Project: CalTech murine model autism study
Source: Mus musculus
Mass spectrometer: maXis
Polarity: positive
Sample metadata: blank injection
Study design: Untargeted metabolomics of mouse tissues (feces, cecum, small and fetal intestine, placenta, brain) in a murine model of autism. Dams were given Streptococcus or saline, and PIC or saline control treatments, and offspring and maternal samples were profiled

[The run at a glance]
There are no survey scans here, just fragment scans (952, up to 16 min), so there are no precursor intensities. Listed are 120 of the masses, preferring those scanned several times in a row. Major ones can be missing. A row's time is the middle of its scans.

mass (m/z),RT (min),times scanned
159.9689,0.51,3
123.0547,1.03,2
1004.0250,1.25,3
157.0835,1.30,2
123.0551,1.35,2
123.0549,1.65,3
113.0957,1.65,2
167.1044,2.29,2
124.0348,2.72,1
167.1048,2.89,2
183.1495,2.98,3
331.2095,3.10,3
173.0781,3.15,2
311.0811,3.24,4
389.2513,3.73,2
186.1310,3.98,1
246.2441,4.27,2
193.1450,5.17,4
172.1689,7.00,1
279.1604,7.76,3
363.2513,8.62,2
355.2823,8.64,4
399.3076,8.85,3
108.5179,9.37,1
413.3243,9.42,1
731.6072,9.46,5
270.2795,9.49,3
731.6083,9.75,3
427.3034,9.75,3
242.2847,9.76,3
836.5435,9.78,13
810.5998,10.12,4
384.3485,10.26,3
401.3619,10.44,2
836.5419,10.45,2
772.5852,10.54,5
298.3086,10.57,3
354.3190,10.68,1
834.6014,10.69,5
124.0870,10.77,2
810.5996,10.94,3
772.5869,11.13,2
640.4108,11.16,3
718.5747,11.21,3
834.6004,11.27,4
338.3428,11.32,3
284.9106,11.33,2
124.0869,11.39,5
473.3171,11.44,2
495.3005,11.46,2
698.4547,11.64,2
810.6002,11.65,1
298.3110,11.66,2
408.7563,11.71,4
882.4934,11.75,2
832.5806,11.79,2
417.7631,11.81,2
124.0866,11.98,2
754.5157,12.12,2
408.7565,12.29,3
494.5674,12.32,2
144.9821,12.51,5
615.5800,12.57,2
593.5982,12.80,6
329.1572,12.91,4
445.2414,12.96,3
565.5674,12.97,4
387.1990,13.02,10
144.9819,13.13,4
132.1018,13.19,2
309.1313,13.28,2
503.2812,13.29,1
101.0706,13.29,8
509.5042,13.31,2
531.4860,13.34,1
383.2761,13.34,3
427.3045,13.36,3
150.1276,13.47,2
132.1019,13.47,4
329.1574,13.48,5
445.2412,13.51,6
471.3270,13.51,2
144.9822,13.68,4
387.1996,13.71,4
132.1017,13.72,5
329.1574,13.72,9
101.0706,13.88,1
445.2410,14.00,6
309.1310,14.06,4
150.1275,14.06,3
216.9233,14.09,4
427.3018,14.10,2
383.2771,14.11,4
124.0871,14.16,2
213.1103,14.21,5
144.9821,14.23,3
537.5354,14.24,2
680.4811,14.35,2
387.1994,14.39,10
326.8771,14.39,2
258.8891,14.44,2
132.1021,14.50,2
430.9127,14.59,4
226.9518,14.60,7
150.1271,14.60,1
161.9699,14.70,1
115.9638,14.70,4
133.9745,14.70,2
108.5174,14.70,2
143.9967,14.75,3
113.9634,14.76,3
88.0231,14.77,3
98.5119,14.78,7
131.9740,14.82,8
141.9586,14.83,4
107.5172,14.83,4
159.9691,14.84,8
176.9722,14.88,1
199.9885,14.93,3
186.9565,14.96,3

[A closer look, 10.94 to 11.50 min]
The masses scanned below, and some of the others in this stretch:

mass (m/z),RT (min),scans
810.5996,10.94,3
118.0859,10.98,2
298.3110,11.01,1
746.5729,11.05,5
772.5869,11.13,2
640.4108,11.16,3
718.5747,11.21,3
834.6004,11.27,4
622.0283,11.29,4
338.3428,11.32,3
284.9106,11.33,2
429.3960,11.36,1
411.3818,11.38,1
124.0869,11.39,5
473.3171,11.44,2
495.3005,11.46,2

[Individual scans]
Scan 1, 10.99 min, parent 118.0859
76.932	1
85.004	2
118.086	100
Tentative composition C5H12NO2+. A better scan would help confirm this.

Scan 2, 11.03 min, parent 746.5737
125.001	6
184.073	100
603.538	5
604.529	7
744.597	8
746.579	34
C41H81NO8P+; most likely C41H80NO8P as [M+H]+. No structure assigned.
Peaks:
m/z 184.073 C5H15NO4P+
m/z 603.538 C39H71O4+
m/z 604.529 C38H70NO4+

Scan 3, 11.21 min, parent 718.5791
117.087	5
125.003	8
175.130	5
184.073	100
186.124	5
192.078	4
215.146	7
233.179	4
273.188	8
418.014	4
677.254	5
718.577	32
A weak lead: PC O-32:1, C40H80NO7P, [M+H]+.
Peaks:
m/z 184.073 C5H15NO4P+
m/z 192.078 C7H15NO3P+
m/z 718.577 precursor

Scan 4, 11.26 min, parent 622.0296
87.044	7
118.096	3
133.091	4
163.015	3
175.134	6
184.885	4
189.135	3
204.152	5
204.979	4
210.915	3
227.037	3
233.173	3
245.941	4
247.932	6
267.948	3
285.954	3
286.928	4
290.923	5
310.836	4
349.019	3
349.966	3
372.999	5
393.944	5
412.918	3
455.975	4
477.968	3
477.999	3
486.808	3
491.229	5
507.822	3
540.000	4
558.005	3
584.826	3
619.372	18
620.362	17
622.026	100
No annotation.

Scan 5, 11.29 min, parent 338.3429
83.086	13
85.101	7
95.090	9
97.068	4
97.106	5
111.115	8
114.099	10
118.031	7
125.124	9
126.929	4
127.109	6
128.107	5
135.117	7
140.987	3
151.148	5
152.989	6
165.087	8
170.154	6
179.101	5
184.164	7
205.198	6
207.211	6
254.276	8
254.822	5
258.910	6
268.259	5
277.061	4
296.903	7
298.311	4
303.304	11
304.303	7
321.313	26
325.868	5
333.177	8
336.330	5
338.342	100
Tentative composition C22H44NO+.

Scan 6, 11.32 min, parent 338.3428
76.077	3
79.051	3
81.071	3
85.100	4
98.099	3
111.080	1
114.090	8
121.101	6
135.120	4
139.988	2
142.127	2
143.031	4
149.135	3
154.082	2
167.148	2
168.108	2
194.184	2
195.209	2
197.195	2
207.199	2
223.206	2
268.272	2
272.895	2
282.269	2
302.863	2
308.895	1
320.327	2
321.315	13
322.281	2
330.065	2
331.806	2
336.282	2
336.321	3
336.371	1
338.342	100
Tentative composition C22H44NO+.

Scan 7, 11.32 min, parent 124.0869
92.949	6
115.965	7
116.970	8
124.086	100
Tentative composition C6H10N3+.

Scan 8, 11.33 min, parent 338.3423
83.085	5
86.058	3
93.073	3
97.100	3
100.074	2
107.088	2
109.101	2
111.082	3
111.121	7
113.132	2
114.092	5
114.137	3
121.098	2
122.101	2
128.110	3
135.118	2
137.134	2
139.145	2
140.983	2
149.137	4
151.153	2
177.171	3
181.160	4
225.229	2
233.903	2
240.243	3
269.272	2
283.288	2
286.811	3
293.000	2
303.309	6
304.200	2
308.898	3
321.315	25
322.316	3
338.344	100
Likely the lipid FA 22:1 amide (C22H43NO, [M+H]+).

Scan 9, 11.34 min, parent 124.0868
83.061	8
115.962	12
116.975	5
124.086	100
Tentative composition C6H10N3+. A better scan would help confirm this.

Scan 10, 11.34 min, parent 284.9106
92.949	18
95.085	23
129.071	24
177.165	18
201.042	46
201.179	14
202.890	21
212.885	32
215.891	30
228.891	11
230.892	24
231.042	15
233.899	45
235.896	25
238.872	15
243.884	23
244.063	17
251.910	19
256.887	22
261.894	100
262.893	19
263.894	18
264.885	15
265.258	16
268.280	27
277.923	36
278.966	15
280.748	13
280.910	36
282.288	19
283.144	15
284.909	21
Not annotated.

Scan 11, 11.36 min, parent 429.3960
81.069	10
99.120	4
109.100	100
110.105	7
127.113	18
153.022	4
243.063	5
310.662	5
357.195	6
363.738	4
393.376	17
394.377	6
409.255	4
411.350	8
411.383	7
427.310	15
Tentative composition C26H53O4+. A better scan would help confirm this.
Peaks:
m/z 81.069 C6H9+
m/z 109.100 C8H13+
m/z 127.113 C8H15O+
m/z 411.383 C26H51O3+ loss of H2O

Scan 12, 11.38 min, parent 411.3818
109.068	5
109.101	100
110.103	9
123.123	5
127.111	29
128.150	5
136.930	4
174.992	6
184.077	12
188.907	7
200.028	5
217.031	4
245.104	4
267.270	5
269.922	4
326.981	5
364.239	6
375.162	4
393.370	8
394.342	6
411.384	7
Ion formula C26H51O3+; adduct and structure open. A better scan would help confirm this.
Peaks:
m/z 109.101 C8H13+
m/z 127.111 C8H15O+
m/z 267.270 C18H35O+
m/z 393.370 C26H49O2+ loss of H2O
m/z 411.384 precursor

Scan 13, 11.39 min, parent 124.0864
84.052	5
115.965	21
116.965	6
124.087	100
Tentative composition C6H10N3+. A better scan would help confirm this.

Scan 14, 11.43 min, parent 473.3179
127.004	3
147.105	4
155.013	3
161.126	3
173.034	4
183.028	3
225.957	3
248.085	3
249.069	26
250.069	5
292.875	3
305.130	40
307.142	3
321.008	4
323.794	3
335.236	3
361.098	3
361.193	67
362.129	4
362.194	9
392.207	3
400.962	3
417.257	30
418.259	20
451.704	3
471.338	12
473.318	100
C29H46O3P+; most likely C29H45O3P as [M+H]+. No structure assigned.
Peaks:
m/z 305.130 C17H22O3P+
m/z 361.193 C21H30O3P+
m/z 417.257 C25H38O3P+ loss of C4H8
m/z 473.318 precursor
Structure candidates for C29H45O3P [M+H]+, most likely first:
CC(C)(C)c1ccc(OP(C)(=O)Oc2ccc(C(C)(C)C)cc2C(C)(C)C)c(C(C)(C)C)c1: 25%
bis(2,4-ditert-butylphenyl) methyl phosphite, COP(Oc1ccc(C(C)(C)C)cc1C(C)(C)C)Oc1ccc(C(C)(C)C)cc1C(C)(C)C: 14%
Cc1cc(C(C)(C)C)c(OP(O)Oc2ccc(C(C)(C)C)cc2C(C)(C)C)c(C(C)(C)C)c1: 11%
other: 50%

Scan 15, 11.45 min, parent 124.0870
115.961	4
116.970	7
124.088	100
Tentative composition C6H10N3+.

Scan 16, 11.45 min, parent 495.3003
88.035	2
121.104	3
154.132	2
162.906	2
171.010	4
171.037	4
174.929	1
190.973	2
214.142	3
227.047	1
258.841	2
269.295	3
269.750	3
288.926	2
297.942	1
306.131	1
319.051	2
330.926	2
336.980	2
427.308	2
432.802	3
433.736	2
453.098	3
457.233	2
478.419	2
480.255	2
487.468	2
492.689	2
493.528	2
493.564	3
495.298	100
Appears at about the same time as scan 14, and the two masses fit one molecule, C29H45O3P, as [M+H]+ there and [M+Na]+ here. That would make the ion C29H45NaO3P+.

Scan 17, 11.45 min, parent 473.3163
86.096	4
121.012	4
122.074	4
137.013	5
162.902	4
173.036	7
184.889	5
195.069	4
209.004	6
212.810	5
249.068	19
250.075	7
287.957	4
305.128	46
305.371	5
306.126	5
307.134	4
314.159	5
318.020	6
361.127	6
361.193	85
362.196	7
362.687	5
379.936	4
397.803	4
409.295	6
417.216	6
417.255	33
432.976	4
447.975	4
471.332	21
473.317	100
C29H46O3P+; most likely C29H45O3P as [M+H]+. No structure assigned.
Peaks:
m/z 173.036 C7H10O3P+
m/z 305.128 C17H22O3P+
m/z 361.193 C21H30O3P+
m/z 417.255 C25H38O3P+ loss of C4H8
m/z 473.317 precursor
Structure candidates for C29H45O3P [M+H]+, most likely first:
CC(C)(C)c1ccc(OP(C)(=O)Oc2ccc(C(C)(C)C)cc2C(C)(C)C)c(C(C)(C)C)c1: 25%
bis(2,4-ditert-butylphenyl) methyl phosphite, COP(Oc1ccc(C(C)(C)C)cc1C(C)(C)C)Oc1ccc(C(C)(C)C)cc1C(C)(C)C: 14%
Cc1cc(C(C)(C)C)c(OP(O)Oc2ccc(C(C)(C)C)cc2C(C)(C)C)c(C(C)(C)C)c1: 11%
other: 50%

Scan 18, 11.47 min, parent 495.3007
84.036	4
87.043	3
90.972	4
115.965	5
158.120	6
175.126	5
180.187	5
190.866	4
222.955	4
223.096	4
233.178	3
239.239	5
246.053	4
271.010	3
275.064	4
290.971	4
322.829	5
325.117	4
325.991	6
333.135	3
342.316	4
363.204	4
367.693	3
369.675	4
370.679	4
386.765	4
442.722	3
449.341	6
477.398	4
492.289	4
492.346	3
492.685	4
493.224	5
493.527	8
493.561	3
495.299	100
Elutes with scan 14, and the two masses fit one molecule, C29H45O3P, as [M+H]+ there and [M+Na]+ here. The ion is then C29H45NaO3P+.

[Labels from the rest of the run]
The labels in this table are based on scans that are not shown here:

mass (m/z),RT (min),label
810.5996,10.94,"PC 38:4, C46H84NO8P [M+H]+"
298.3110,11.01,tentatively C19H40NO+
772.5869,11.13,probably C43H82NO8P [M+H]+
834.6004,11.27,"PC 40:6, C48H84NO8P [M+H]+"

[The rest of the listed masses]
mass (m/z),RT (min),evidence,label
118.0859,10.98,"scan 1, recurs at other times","tentatively C5H12NO2+ (perhaps background, or a peak's tail)"
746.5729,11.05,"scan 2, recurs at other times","probably C41H80NO8P [M+H]+ (perhaps background, or a peak's tail)"
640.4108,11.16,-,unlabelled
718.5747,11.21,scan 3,"tentatively PC O-32:1, C40H80NO7P [M+H]+"
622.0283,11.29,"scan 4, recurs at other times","unlabelled (perhaps background, or a peak's tail)"
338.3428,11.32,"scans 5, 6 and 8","likely FA 22:1 amide, C22H43NO [M+H]+, usually a lab contaminant"
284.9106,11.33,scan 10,unlabelled
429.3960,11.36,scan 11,tentatively C26H53O4+
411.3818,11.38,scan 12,probably C26H51O3+
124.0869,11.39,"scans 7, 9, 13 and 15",tentatively C6H10N3+
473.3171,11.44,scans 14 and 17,probably C29H45O3P [M+H]+
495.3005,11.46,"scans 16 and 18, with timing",probably [M+Na]+ of the molecule that gives 473.3171 (C29H45O3P)

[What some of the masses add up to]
- At 11.44 min, 2 masses probably come from one molecule, C29H45O3P: 473.3171 [M+H]+ and 495.3005 [M+Na]+.